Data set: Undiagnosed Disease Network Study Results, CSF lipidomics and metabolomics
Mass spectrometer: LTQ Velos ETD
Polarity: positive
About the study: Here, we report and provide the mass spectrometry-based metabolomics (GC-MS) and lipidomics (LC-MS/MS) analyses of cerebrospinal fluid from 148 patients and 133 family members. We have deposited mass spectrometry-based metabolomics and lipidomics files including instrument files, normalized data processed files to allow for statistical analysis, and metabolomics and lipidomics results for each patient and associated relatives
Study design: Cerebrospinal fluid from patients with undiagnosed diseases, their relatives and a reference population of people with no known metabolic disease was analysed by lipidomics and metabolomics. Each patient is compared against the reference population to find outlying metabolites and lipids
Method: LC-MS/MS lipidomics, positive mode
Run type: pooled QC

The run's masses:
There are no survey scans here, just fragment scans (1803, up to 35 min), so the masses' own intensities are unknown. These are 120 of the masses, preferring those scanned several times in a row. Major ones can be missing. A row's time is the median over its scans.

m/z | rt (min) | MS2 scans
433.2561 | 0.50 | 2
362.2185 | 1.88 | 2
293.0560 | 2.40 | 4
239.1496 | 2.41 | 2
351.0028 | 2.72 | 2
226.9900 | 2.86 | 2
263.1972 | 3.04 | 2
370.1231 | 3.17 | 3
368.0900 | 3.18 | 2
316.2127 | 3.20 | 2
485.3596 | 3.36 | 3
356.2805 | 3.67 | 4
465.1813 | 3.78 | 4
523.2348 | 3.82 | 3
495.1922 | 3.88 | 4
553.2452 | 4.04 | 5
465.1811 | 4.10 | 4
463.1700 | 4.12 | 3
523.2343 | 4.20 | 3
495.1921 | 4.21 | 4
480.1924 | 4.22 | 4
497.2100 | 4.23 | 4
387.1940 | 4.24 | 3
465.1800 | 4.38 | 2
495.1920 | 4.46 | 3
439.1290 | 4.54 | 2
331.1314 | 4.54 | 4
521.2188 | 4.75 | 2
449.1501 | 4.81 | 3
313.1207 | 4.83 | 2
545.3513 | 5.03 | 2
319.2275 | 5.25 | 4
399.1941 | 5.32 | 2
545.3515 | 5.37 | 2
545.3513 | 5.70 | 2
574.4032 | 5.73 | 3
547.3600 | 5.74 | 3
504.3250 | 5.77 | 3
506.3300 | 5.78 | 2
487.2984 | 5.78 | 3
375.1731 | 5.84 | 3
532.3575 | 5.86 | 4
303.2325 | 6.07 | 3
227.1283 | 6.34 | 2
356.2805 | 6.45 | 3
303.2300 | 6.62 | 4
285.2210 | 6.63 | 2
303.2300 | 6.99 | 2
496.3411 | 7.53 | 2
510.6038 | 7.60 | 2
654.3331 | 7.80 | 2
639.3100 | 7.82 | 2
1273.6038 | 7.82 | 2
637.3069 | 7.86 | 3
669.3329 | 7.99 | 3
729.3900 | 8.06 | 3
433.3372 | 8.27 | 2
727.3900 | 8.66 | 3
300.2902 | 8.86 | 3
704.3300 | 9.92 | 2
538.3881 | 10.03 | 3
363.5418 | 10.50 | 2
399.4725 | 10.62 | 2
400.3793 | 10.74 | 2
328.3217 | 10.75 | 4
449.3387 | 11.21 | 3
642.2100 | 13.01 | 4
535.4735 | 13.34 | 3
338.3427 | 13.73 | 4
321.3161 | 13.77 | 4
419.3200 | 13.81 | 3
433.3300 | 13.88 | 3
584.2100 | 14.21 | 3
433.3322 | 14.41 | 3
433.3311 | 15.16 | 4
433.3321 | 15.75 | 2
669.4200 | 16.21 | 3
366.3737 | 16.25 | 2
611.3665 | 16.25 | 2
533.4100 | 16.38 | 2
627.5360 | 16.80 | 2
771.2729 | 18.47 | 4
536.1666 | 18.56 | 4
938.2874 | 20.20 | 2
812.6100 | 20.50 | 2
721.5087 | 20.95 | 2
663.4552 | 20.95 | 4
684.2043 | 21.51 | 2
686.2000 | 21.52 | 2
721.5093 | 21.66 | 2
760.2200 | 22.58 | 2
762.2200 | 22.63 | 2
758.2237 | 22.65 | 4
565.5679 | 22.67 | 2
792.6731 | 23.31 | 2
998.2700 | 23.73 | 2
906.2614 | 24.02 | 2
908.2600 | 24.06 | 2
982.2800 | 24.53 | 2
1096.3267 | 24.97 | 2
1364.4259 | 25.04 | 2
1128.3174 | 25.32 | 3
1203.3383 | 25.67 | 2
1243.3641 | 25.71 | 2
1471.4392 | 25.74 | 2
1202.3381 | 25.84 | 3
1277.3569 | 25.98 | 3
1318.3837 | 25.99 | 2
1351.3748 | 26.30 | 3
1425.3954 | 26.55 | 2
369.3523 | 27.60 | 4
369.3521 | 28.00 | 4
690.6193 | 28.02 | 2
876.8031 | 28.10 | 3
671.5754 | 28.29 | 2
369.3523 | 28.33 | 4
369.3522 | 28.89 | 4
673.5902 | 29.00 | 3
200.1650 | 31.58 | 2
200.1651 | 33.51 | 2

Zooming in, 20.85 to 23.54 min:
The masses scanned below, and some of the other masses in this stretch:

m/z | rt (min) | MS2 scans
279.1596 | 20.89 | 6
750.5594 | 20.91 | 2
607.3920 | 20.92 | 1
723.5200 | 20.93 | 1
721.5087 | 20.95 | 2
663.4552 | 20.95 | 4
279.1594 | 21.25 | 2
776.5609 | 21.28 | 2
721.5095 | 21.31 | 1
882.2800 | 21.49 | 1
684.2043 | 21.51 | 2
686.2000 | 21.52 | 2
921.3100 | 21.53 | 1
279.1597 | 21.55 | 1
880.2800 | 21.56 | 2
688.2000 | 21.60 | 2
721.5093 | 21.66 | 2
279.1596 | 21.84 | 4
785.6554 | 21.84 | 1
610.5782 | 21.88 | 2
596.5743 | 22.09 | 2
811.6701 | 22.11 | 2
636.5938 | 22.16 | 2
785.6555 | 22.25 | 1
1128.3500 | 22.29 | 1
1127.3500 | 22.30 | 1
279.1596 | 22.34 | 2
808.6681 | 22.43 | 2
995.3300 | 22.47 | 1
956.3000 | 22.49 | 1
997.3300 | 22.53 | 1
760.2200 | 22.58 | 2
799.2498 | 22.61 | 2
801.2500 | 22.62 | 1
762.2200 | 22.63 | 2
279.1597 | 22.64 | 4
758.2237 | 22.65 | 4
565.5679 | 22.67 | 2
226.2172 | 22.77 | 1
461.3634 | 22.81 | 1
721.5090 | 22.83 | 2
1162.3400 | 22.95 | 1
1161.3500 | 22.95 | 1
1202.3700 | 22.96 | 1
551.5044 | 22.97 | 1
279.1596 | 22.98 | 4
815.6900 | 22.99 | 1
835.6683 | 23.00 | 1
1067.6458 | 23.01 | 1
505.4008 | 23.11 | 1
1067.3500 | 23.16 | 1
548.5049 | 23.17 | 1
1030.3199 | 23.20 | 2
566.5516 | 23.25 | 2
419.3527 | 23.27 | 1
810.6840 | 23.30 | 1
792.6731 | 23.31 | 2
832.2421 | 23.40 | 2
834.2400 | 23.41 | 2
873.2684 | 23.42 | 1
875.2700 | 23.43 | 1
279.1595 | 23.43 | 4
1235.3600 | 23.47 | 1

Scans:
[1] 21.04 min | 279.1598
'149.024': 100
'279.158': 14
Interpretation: Likely formula C16H22O4 ([M+H]+, ion C16H23O4+). (p = 0.97). Class: Benzene and substituted derivatives.
Fragment ions:
- 149.024 C8H5O3+
- 279.158 C16H23O4+ (precursor)

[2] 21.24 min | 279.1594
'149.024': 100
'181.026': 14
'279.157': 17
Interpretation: Likely formula C16H22O4 ([M+H]+, ion C16H23O4+). (p = 0.97). Class: Benzene and substituted derivatives.
Fragment ions:
- 149.024 C8H5O3+
- 279.157 C16H23O4+ (precursor)

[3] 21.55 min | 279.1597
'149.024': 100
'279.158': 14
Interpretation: Likely formula C16H22O4 ([M+H]+, ion C16H23O4+). (p = 0.93). Class: Benzene and substituted derivatives.
Fragment ions:
- 149.024 C8H5O3+
- 279.158 C16H23O4+ (precursor)

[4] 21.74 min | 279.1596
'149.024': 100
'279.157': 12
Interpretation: Likely formula C16H22O4 ([M+H]+, ion C16H23O4+). (p = 0.97). Class: Benzene and substituted derivatives.
Fragment ions:
- 149.024 C8H5O3+

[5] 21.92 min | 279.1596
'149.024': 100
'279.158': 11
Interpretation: Likely formula C16H22O4 ([M+H]+, ion C16H23O4+). (p = 0.97). Class: Benzene and substituted derivatives.
Fragment ions:
- 149.024 C8H5O3+
- 279.158 C16H23O4+ (precursor)

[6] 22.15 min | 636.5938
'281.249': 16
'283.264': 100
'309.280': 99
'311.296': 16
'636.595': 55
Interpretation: Likely formula C40H78NO4 ([M]+, ion C40H78NO4+). (p = 0.86). Class: Fatty Acyls.
Ranked candidates for C40H78NO4 [M]+:
- 21% CCCCCCCCC=CCCCCCCCC(=O)OCC[N+](C)(C)CCOC(=O)CCCCCCCCCCCCCCC (in silico)
- 79% other
Fragment ions:
- 281.249 C18H33O2+
- 283.264 C18H35O2+
- 309.280 C20H37O2+
- 311.296 C20H39O2+
- 636.595 C40H78NO4+ (precursor)

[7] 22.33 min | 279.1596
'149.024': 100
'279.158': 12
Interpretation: Likely formula C16H22O4 ([M+H]+, ion C16H23O4+). (p = 0.96). Class: Benzene and substituted derivatives.
Fragment ions:
- 149.024 C8H5O3+
- 279.158 C16H23O4+ (precursor)

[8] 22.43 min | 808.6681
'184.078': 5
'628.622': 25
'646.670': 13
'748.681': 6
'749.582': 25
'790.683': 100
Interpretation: Composition C48H90NO8+; not identified further. A better scan would help confirm this.

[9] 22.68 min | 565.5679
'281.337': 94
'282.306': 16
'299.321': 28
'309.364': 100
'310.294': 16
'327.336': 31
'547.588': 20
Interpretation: Composition C36H73N2O2+; not identified further. A better scan would help confirm this. Much of the strong signal is not assigned to this ion.

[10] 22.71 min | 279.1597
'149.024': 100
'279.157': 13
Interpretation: Likely formula C16H22O4 ([M+H]+, ion C16H23O4+). (p = 0.97). Class: Benzene and substituted derivatives.
Fragment ions:
- 149.024 C8H5O3+
- 279.157 C16H23O4+ (precursor)

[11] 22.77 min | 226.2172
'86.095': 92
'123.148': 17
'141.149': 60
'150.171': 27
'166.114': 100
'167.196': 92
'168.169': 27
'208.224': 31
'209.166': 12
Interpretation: Tentative composition C14H28NO+. A better scan would help confirm this.

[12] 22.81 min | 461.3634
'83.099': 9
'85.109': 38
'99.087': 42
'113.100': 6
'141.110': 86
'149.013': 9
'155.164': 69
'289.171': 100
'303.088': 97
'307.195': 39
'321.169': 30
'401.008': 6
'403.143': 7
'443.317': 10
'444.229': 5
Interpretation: Composition C29H49O4+; not identified further. A better scan would help confirm this. Much of the strong signal is not assigned to this ion.

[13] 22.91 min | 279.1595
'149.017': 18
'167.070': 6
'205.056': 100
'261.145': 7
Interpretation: Composition C16H23O4+; not identified further. A better scan would help confirm this. Much of the strong signal is not assigned to this ion.

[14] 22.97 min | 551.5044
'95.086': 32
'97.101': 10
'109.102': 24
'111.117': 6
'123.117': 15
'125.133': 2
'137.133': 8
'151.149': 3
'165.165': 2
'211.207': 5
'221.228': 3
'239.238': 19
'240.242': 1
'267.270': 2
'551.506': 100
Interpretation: Composition C35H67O4+; not identified further. (p = 1.00). Class: Glycerolipids.
Fragment ions:
- 95.086 C7H11+
- 97.101 C7H13+
- 109.102 C8H13+
- 111.117 C8H15+
- 123.117 C9H15+
- 125.133 C9H17+
- 137.133 C10H17+
- 151.149 C11H19+
- 165.165 C12H21+
- 211.207 C14H27O+
- 221.228 C16H29+
- 239.238 C16H31O+
- 267.270 C18H35O+
- 551.506 C35H67O4+ (precursor)

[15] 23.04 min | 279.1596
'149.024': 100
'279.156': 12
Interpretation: Likely formula C16H22O4 ([M+H]+, ion C16H23O4+). (p = 0.97). Class: Benzene and substituted derivatives.
Fragment ions:
- 149.024 C8H5O3+

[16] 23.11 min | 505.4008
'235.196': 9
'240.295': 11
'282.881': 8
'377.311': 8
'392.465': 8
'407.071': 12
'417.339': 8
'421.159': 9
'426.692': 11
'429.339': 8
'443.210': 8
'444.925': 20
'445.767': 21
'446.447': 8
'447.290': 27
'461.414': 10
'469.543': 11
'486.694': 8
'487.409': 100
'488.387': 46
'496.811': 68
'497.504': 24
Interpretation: Tentative composition C30H53N2O4+. A better scan would help confirm this.

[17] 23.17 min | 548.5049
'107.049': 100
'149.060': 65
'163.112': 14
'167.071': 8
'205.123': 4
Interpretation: Likely Irganox 1076, CCCCCCCCCCCCCCCCCCOC(=O)CCc1cc(C(C)(C)C)c(O)c(C(C)(C)C)c1 or a close isomer (C35H62O3, [M+NH4]+). (p = 0.82). Class: Fatty Acyls.
Fragment ions:
- 107.049 C7H7O+
- 149.060 C9H9O2+
- 163.112 C11H15O+
- 167.071 C9H11O3+
- 205.123 C13H17O2+

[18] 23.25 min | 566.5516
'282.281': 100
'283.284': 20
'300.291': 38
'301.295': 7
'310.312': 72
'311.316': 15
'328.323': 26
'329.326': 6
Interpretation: Likely formula C36H71NO3 ([M+H]+, ion C36H72NO3+). (p = 0.98). Class: Fatty Acyls.
Ranked candidates for C36H71NO3 [M+H]+:
- 6% N-hexadecanoyl-N-(2-hydroxyethyl)octadecanamide, CCCCCCCCCCCCCCCCCC(=O)N(CCO)C(=O)CCCCCCCCCCCCCCC
- 3% CCCCCCCCCCCCCCCCCC(=O)NCCOC(=O)CCCCCCCCCCCCCCC (in silico)
- 3% CCCCCCCCCCCCCCCCCC(=O)OCCNC(=O)CCCCCCCCCCCCCCC (in silico)
- 88% other
Fragment ions:
- 282.281 C18H36NO+
- 300.291 C18H38NO2+
- 310.312 C20H40NO+
- 328.323 C20H42NO2+

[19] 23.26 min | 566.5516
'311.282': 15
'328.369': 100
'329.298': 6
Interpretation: Tentative composition C36H72NO3+.

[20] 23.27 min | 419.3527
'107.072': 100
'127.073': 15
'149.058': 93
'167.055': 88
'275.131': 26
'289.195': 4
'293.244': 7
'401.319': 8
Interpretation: Tentative composition C27H47O3+. A better scan would help confirm this. Much of the strong signal is not assigned to this ion.

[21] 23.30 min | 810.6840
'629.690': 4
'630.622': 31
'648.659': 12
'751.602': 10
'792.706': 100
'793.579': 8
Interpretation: Tentative composition C48H92NO8+. A better scan would help confirm this. Much of the strong signal is not assigned to this ion.

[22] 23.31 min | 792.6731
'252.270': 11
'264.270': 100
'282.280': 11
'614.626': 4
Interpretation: Likely the lipid HexCer 42:2;O2 (C48H91NO8, [M+H-H2O]+). (p = 0.73).
Fragment ions:
- 252.270 C17H34N+
- 264.270 C18H34N+
- 282.280 C18H36NO+
- 614.626 C42H80NO+

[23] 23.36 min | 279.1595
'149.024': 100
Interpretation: Likely formula C16H22O4 ([M+H]+, ion C16H23O4+). (p = 0.97). Class: Benzene and substituted derivatives.
Fragment ions:
- 149.024 C8H5O3+

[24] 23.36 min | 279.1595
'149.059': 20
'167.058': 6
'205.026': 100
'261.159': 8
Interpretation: Composition C16H23O4+; not identified further. A better scan would help confirm this. Much of the strong signal is not assigned to this ion.

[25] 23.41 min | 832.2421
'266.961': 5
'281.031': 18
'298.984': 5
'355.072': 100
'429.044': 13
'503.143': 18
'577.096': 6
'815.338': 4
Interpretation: Likely siloxane background ion. A better scan would help confirm this. (p = 0.93)

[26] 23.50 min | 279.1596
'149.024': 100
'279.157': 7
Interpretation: Likely formula C16H22O4 ([M+H]+, ion C16H23O4+). (p = 0.91). Class: Benzene and substituted derivatives.
Fragment ions:
- 149.024 C8H5O3+
- 279.157 C16H23O4+ (precursor)

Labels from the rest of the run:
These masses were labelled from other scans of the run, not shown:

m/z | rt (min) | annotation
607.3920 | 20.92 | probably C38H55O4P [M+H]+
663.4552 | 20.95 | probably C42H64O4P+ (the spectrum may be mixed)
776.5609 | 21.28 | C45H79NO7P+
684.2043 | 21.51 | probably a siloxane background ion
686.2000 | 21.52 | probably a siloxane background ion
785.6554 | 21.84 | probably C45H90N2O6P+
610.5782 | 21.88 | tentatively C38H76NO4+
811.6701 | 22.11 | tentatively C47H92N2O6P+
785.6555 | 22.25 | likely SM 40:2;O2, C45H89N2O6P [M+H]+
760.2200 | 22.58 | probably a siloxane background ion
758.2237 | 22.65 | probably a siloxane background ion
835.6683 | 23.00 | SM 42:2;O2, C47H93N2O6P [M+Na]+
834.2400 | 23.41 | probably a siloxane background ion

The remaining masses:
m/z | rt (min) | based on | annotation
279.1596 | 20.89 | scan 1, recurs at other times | probably C16H22O4 [M+H]+ (perhaps background, or a peak's tail)
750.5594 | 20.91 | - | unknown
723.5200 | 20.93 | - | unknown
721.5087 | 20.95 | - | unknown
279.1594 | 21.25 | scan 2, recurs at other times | probably C16H22O4 [M+H]+ (perhaps background, or a peak's tail)
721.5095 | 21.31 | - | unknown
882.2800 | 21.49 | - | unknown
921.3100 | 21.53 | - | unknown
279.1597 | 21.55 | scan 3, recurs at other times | probably C16H22O4 [M+H]+ (perhaps background, or a peak's tail)
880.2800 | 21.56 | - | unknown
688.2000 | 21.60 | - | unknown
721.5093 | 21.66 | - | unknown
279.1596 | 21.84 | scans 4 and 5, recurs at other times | probably C16H22O4 [M+H]+ (perhaps background, or a peak's tail)
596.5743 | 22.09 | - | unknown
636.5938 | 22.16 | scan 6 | probably C40H78NO4 [M]+
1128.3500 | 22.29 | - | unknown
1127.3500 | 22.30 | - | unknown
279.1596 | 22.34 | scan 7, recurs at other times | probably C16H22O4 [M+H]+ (perhaps background, or a peak's tail)
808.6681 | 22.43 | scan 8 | probably C48H90NO8+
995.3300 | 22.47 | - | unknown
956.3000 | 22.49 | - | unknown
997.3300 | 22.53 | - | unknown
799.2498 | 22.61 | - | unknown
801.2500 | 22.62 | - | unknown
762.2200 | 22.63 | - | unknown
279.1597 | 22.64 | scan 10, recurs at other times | probably C16H22O4 [M+H]+ (perhaps background, or a peak's tail)
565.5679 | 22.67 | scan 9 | probably C36H73N2O2+ (the spectrum may be mixed)
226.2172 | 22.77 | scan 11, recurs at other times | tentatively C14H28NO+ (perhaps background, or a peak's tail)
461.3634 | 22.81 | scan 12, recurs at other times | probably C29H49O4+ (the spectrum may be mixed) (perhaps background, or a peak's tail)
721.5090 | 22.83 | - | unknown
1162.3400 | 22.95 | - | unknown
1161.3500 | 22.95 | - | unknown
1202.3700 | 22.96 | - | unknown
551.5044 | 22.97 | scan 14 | C35H67O4+
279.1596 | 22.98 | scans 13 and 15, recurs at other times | probably C16H22O4 [M+H]+ (perhaps background, or a peak's tail)
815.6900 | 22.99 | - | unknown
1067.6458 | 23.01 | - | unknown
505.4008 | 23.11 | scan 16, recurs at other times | tentatively C30H53N2O4+ (perhaps background, or a peak's tail)
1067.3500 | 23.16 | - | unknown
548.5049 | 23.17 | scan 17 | likely Irganox 1076 or an isomer, C35H62O3 [M+NH4]+, usually a lab contaminant
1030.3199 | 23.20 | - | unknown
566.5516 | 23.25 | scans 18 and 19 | probably C36H71NO3 [M+H]+
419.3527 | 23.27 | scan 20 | tentatively C27H47O3+ (the spectrum may be mixed)
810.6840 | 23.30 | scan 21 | tentatively C48H92NO8+ (the spectrum may be mixed)
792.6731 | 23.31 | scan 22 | likely HexCer 42:2;O2, C48H91NO8 [M+H-H2O]+
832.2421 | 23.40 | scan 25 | probably a siloxane background ion
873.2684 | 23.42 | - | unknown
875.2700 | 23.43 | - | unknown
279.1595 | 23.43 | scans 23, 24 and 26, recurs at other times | probably C16H22O4 [M+H]+ (perhaps background, or a peak's tail)
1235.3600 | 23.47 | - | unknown